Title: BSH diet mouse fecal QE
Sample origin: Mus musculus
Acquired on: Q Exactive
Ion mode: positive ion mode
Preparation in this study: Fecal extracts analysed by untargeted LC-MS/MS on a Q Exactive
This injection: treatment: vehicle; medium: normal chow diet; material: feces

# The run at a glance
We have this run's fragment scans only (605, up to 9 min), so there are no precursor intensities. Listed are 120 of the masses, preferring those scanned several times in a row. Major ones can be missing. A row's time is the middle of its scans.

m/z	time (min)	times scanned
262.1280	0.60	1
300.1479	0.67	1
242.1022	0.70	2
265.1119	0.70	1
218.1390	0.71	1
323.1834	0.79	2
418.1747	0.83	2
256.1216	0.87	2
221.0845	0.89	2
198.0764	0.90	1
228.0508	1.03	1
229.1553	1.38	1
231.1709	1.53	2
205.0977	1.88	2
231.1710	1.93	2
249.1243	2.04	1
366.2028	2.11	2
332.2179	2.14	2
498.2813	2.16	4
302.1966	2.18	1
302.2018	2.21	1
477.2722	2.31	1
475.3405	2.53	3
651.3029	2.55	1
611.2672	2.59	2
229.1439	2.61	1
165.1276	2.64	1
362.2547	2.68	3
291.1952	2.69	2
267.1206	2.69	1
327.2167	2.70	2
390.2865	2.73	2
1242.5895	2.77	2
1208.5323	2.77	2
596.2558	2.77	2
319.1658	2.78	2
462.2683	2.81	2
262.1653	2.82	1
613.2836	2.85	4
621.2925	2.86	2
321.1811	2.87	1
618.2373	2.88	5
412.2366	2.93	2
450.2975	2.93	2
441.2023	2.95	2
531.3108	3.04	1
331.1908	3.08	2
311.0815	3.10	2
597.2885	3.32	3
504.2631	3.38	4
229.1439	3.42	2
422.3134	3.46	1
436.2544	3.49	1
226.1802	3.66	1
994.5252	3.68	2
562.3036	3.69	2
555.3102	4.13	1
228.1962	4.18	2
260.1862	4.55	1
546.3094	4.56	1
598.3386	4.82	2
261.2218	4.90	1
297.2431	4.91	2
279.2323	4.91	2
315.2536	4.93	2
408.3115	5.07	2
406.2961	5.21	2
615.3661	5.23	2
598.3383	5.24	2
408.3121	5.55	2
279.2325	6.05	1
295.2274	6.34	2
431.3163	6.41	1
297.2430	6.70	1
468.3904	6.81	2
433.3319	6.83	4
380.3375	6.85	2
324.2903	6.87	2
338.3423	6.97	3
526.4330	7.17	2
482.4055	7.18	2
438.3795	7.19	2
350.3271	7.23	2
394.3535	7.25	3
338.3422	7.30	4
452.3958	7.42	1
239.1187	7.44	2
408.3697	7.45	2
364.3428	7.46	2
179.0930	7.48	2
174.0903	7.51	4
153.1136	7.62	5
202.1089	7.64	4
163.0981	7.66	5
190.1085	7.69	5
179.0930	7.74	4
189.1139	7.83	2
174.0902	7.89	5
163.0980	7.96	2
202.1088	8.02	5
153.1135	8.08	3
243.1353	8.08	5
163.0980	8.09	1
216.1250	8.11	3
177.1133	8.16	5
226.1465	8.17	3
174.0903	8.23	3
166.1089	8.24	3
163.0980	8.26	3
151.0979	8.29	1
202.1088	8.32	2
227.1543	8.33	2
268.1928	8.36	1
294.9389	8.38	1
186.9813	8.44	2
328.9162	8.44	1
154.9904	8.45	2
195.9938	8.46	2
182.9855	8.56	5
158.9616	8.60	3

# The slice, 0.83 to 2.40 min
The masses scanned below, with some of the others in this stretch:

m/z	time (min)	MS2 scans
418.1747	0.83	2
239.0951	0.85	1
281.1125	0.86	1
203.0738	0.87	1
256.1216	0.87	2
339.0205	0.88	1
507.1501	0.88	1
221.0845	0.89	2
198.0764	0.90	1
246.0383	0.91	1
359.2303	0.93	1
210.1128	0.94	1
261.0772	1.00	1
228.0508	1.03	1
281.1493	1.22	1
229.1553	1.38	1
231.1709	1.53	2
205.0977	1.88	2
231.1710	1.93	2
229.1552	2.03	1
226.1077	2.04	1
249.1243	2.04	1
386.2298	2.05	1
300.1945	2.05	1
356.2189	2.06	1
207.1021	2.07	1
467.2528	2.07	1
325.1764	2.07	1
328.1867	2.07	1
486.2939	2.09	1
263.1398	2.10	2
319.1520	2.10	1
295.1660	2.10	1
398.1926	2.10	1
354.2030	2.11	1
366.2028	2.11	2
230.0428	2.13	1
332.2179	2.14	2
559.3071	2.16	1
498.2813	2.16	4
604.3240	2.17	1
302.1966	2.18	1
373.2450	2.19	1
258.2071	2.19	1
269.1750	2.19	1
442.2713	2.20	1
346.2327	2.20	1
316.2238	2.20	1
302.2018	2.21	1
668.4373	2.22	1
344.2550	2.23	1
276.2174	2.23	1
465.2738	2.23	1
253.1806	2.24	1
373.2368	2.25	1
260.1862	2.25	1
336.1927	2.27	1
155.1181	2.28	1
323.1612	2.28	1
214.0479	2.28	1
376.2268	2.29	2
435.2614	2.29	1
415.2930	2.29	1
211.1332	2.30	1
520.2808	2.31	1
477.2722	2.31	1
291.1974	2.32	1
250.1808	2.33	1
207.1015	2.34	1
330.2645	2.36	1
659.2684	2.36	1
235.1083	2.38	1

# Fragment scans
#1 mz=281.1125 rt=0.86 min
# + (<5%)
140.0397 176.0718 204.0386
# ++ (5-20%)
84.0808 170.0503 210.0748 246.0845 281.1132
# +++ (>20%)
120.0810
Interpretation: Assigned product ions: 120.0810 C8H10N+, 84.0808 C5H10N+. Likely H-phe-asp-oh, NC(Cc1ccccc1)C(=O)NC(CC(=O)O)C(=O)O or a close isomer (C13H16N2O5, [M+H]+). Likely class: Carboxylic acids and derivatives.

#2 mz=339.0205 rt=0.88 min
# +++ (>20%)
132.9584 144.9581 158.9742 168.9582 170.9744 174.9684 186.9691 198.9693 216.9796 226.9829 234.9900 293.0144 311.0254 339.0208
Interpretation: Reads as inorganic or metal-containing ion.

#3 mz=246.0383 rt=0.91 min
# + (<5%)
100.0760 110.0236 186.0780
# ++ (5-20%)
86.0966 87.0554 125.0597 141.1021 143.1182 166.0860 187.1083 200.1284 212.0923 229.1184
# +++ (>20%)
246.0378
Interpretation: Fragments with one fitting formula: 110.0236 C5H4NO2+, 87.0554 C3H7N2O+.

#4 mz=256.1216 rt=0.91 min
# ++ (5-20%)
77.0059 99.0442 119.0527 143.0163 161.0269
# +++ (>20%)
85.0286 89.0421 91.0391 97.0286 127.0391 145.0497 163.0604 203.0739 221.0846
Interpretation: Neutral losses: H2O + NH3 to 221.0846. [M+NH4]+ of C9H18O5S; best candidate, uncertain: IPTG, CC(C)SC1OC(CO)C(O)C(O)C1O. Likely class: Organooxygen compounds.
Possible structures for C9H18O5S [M+NH4]+ (probability):
  IPTG, CC(C)SC1OC(CO)C(O)C(O)C1O 59%
  2-(hydroxymethyl)-6-propylsulfanyloxane-3,4,5-triol, CCCSC1OC(CO)C(O)C(O)C1O 11%
  CC(C)SC1OC(C(O)CO)C(O)C1O 4%
  CCCSC1OC(C(O)CO)C(O)C1O 3%
  other 23%

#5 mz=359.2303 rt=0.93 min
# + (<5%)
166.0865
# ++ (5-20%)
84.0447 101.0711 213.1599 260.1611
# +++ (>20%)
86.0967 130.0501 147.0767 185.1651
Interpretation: Likely formula C16H30N4O5 ([M+H]+, ion C16H31N4O5+).
Possible structures for C16H30N4O5 [M+H]+ (probability):
  Val-Leu-Gln, CC(C)CC(NC(=O)C(N)C(C)C)C(=O)NC(CCC(N)=O)C(=O)O 21%
  Val-Ile-Gln, CCC(C)C(NC(=O)C(N)C(C)C)C(=O)NC(CCC(N)=O)C(=O)O 12%
  other 67%

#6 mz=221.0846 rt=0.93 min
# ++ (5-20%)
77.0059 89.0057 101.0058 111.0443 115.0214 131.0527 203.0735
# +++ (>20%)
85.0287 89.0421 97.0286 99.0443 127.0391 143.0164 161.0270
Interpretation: Elutes with scan 4, and the two masses fit one molecule, C9H18O5S, as [M+NH4]+ there and [M+H-H2O]+ here. So this ion is probably C9H17O4S+.

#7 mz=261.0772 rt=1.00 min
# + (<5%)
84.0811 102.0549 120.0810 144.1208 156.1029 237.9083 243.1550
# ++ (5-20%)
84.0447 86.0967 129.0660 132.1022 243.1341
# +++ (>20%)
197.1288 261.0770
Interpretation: Fragments with one fitting formula: 120.0810 C8H10N+, 84.0447 C4H6NO+.

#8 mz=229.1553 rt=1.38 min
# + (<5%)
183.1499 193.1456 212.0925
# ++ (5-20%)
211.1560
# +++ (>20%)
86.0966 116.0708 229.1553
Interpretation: Peaks explained: 183.1499 C10H19N2O+, 116.0708 C5H10NO2+, 86.0966 C5H12N+. Tentatively H-Ile-Pro-OH, CCC(C)C(N)C(=O)N1CCCC1C(=O)O or a related isomer (C11H20N2O3, [M+H]+). Likely class: Carboxylic acids and derivatives.
Possible structures for C11H20N2O3 [M+H]+ (probability):
  H-Ile-Pro-OH, CCC(C)C(N)C(=O)N1CCCC1C(=O)O 18%
  Leucylproline, CC(C)CC(N)C(=O)N1CCCC1C(=O)O 14%
  other 68%

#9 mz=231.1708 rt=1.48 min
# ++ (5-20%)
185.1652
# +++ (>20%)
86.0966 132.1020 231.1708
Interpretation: Fragments: 185.1652 C10H21N2O+, 132.1020 C6H14NO2+, 86.0966 C5H12N+. Likely formula C11H22N2O3 ([M+H]+, ion C11H23N2O3+).

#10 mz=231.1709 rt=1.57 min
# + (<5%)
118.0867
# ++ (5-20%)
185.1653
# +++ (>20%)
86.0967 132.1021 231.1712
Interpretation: Neutral losses: CH2O2 to 185.1653. Assigned ions: 185.1653 C10H21N2O+, 132.1021 C6H14NO2+, 118.0867 C5H12NO2+, 86.0967 C5H12N+. Tentatively H-Ile-Val-OH, CCC(C)C(N)C(=O)NC(C(=O)O)C(C)C or a related isomer (C11H22N2O3, [M+H]+). Likely class: Carboxylic acids and derivatives.

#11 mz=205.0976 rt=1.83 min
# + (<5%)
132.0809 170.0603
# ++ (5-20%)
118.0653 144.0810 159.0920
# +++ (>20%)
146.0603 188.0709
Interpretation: Fragments: 188.0709 C11H10NO2+, 159.0920 C10H11N2+, 146.0603 C9H8NO+, 144.0810 C10H10N+, 132.0809 C9H10N+, 118.0653 C8H8N+. [M+H]+, C11H12N2O2, C(c1c[nH]c2ccccc12)C(N)C(=O)O, Tryptophan [level 2] The isomer O=C(O)CNCc1c[nH]c2ccccc12 fits about as well.

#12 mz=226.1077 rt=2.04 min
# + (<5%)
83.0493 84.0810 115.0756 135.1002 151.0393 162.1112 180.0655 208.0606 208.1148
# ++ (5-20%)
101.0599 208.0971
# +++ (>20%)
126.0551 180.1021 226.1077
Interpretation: Peaks explained: 180.1021 C10H14NO2+, 126.0551 C6H8NO2+. Likely formula C11H15NO4 ([M+H]+, ion C11H16NO4+).
Possible structures for C11H15NO4 [M+H]+ (probability):
  Cc1cc(O)cc(=O)n1C(C(=O)O)C(C)C (in silico) 10%
  5-(3-hydroxy-2-methyl-4-oxo-1-pyridinyl)pentanoic acid, Cc1c(O)c(=O)ccn1CCCCC(=O)O 5%
  other 85%

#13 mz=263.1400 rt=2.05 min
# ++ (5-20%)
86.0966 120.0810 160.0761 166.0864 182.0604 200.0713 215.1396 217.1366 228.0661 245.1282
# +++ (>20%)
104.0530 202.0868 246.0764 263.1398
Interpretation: Ion formula probably C14H19N2O3+. A better scan would help confirm this.

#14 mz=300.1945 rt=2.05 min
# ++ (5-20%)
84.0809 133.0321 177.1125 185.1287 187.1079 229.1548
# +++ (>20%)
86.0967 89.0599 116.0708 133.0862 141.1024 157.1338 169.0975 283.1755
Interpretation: Assigned ions: 187.1079 C8H15N2O3+, 169.0975 C8H13N2O2+, 157.1338 C8H17N2O+, 141.1024 C7H13N2O+, 116.0708 C5H10NO2+, 86.0967 C5H12N+. Likely formula C14H25N3O4 ([M+H]+, ion C14H26N3O4+).
Possible structures for C14H25N3O4 [M+H]+ (probability):
  Leu-Ala-Pro, CC(C)CC(N)C(=O)NC(C)C(=O)N1CCCC1C(=O)O 8%
  Ala-Ile-Pro, CCC(C)C(NC(=O)C(C)N)C(=O)N1CCCC1C(=O)O 5%
  Ile-Ala-Pro, CCC(C)C(N)C(=O)NC(C)C(=O)N1CCCC1C(=O)O 4%
  other 83%

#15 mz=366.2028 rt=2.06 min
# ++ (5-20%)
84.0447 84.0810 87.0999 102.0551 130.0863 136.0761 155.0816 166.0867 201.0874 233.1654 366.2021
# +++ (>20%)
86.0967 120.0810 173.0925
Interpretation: Assigned product ions: 120.0810 C8H10N+, 86.0967 C5H12N+. Tentatively Leu-Ser-Phe, CC(C)CC(N)C(=O)NC(CO)C(=O)NC(Cc1ccccc1)C(=O)O or a related isomer (C18H27N3O5, [M+H]+).

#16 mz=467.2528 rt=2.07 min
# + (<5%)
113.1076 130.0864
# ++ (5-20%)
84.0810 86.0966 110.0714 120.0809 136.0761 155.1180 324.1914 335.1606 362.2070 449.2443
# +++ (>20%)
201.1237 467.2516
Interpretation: Fragments with one fitting formula: 155.1180 C8H15N2O+, 136.0761 C8H10NO+, 120.0809 C8H10N+, 86.0966 C5H12N+, 84.0810 C5H10N+.

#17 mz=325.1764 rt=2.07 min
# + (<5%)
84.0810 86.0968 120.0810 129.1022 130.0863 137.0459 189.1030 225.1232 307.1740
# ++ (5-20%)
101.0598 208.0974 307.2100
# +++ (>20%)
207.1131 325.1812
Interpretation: Candidate ion formulas, none certain: C16H25N2O5+ 0.86. The first would be C16H24N2O5 as [M+H]+. Assuming C16H25N2O5+: fragment formulas: 208.0974 C11H14NO3+, 207.1131 C11H15N2O2+, 101.0598 C5H9O2+, 84.0810 C5H10N+.

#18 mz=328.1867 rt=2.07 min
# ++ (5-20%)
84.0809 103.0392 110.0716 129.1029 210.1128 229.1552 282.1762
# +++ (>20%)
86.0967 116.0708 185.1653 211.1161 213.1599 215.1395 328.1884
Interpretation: Likely formula C15H25N3O5 ([M+H]+, ion C15H26N3O5+). A better scan would help confirm this.

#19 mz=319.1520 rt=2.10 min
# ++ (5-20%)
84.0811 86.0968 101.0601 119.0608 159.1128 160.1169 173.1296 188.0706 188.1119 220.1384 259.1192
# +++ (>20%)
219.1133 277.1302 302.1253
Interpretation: Neutral losses: NH3 to 302.1253. Candidate ion formulas, none certain: C14H19N6O3+ 0.88. The first would be C14H18N6O3 as [M+H]+. Assuming C14H19N6O3+: peaks explained: 277.1302 C13H17N4O3+, 219.1133 C12H15N2O2+.

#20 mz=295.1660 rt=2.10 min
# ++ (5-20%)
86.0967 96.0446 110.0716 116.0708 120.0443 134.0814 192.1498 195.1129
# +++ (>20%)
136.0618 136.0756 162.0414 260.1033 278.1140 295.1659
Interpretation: The ion is C15H23N2O4+. A better scan would help confirm this.

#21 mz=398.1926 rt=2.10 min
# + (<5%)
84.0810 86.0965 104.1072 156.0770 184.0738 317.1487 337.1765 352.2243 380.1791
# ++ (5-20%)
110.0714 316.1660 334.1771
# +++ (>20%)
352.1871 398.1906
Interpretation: Neutral losses: CH2O2 to 352.1871, CH2O2 + H2O to 334.1771. Assigned product ions: 352.1871 C17H26N3O5+, 334.1771 C17H24N3O4+, 316.1660 C17H22N3O3+, 110.0714 C5H8N3+, 104.1072 C5H14NO+, 86.0965 C5H12N+. Ion formula probably C18H28N3O7+.

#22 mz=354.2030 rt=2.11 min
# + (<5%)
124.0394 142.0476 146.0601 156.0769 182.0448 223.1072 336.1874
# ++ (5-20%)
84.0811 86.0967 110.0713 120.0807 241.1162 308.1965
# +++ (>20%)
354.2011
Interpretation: Neutral losses: CH2O2 to 308.1965. Peaks explained: 308.1965 C16H26N3O3+, 156.0769 C6H10N3O2+, 120.0807 C8H10N+, 110.0713 C5H8N3+, 86.0967 C5H12N+, 84.0811 C5H10N+. Ion formula probably C17H28N3O5+.

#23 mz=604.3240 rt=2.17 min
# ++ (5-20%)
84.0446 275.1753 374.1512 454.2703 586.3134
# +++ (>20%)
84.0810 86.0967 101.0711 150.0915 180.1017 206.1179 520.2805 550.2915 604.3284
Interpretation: Neutral losses: H2O to 586.3134, 3 H2O to 550.2915. Fragment formulas: 550.2915 C31H40N3O6+, 520.2805 C30H38N3O5+, 206.1179 C12H16NO2+, 150.0915 C9H12NO+, 86.0967 C5H12N+, 84.0810 C5H10N+. Ion formula probably C31H46N3O9+.
Possible structures for C31H45N3O9 [M+H]+ (probability):
  O=C(CCc1ccc(O)cc1)NCCCN(CCCCNCC(=O)C(O)C(O)C(O)CO)C(=O)CCc1ccc(O)cc1 (in silico) 14%
  other 86%

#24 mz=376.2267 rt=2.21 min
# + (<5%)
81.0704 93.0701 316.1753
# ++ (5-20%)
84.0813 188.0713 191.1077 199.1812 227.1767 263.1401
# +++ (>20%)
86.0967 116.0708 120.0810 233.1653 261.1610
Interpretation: Fragments with one fitting formula: 120.0810 C8H10N+, 116.0708 C5H10NO2+, 86.0967 C5H12N+, 84.0813 C5H10N+. Candidate ion formulas, none certain: C17H34N3O4S+ 0.49.

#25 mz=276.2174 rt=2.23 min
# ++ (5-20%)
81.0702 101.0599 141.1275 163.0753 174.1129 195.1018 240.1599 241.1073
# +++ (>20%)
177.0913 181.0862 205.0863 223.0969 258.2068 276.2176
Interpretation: Neutral losses: H2O to 258.2068. The ion is C14H30NO4+. A better scan would help confirm this.

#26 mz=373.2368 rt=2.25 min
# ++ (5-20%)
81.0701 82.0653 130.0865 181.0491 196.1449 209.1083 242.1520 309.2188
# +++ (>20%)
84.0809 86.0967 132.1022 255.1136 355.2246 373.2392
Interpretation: Fragments with one fitting formula: 132.1022 C6H14NO2+, 130.0865 C6H12NO2+, 86.0967 C5H12N+, 84.0809 C5H10N+, 81.0701 C6H9+.

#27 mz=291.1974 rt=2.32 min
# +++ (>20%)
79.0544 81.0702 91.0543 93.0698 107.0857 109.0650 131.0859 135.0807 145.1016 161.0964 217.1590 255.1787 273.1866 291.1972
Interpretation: Assigned ions: 217.1590 C15H21O+, 135.0807 C9H11O+, 109.0650 C7H9O+. The ion is C18H27O3+.

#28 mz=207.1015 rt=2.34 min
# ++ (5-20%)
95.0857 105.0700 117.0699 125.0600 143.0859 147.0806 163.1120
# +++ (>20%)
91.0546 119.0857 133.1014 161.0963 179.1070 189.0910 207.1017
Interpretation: Assigned product ions: 161.0963 C11H13O+, 119.0857 C9H11+. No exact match. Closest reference: Terrecyclic Acid, C=C1C(=O)CC2C3CCC(C(=O)O)C12CC3(C)C ([M+H]+ 249.1485), shifted by -42.0470 (-C3H6). Ion C12H15O3+, neutral C12H14O3. The scaffold is a hypothesis.

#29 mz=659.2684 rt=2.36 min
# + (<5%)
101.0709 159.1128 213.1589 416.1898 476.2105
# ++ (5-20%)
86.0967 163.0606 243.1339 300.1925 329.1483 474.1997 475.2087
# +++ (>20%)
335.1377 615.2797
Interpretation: Neutral losses: CO2 to 615.2797. Ion formula probably C33H40N4NaO9+. A better scan would help confirm this.

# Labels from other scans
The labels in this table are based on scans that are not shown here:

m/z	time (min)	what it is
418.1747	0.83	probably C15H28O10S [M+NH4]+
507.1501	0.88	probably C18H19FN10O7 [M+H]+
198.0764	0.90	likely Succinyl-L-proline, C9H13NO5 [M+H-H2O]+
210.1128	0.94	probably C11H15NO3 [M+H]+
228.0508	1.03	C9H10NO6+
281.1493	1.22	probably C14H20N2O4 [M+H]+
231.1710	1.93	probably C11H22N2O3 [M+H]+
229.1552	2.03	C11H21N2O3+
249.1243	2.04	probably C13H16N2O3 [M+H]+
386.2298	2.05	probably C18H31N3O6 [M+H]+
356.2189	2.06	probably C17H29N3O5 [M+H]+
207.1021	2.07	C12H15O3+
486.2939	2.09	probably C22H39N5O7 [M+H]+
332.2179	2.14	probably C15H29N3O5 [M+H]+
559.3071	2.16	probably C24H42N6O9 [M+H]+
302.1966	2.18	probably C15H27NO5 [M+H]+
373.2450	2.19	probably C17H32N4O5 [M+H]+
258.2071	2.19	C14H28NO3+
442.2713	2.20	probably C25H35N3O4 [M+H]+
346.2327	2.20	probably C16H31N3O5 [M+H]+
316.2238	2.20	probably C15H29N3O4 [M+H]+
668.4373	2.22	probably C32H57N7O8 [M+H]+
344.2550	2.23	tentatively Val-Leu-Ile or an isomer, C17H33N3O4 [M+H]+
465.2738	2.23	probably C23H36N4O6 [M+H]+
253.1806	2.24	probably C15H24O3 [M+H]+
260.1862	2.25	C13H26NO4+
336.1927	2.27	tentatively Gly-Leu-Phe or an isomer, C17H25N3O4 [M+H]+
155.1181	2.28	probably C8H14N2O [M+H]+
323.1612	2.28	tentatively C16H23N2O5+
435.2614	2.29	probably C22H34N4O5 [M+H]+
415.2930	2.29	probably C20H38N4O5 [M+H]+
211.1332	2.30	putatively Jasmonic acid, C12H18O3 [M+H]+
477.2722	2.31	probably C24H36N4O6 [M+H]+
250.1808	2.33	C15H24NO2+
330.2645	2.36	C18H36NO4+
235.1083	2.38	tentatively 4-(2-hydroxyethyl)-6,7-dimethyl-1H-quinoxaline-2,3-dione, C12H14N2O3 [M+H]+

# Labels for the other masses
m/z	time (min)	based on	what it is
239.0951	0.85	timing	probably [M+H]+ of the molecule that gives 256.1216 (tentatively IPTG), usually a lab contaminant
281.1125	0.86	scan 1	likely H-phe-asp-oh or an isomer, C13H16N2O5 [M+H]+
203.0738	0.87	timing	probably [M+H-2H2O]+ of the molecule that gives 256.1216 (tentatively IPTG), usually a lab contaminant
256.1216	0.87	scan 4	tentatively IPTG, C9H18O5S [M+NH4]+, usually a lab contaminant
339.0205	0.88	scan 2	probably an inorganic or metal-containing ion
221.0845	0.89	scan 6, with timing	probably [M+H-H2O]+ of the molecule that gives 256.1216 (tentatively IPTG), usually a lab contaminant
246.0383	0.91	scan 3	not assigned
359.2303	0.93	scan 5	probably C16H30N4O5 [M+H]+
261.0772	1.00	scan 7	not assigned
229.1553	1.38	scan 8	tentatively H-Ile-Pro-OH or an isomer, C11H20N2O3 [M+H]+
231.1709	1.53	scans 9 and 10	tentatively H-Ile-Val-OH or an isomer, C11H22N2O3 [M+H]+
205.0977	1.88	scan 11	putatively Tryptophan or an isomer, C11H12N2O2 [M+H]+
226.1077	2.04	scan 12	probably C11H15NO4 [M+H]+
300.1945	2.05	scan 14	probably C14H25N3O4 [M+H]+
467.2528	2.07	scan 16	not assigned
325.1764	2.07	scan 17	not assigned
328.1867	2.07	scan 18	probably C15H25N3O5 [M+H]+
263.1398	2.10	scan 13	tentatively C14H19N2O3+
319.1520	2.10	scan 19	not assigned
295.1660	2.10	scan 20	probably C15H23N2O4+
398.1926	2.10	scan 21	tentatively C18H28N3O7+
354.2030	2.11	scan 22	tentatively C17H28N3O5+
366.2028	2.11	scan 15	tentatively Leu-Ser-Phe or an isomer, C18H27N3O5 [M+H]+
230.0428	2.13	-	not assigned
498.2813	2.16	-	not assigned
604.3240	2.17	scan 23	tentatively C31H46N3O9+
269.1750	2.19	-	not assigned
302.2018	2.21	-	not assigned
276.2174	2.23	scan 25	probably C14H30NO4+
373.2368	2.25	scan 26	not assigned
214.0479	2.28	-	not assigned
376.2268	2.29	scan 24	not assigned
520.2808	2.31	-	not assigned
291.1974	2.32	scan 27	C18H27O3+
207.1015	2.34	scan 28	probably C12H14O3 [M+H]+
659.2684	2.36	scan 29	tentatively C33H40N4NaO9+

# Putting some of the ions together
- At 0.87 min, 4 masses probably come from one molecule, tentatively IPTG (C9H18O5S), usually a lab contaminant: 256.1216 [M+NH4]+, 239.0951 [M+H]+, 221.0845 [M+H-H2O]+ and 203.0738 [M+H-2H2O]+.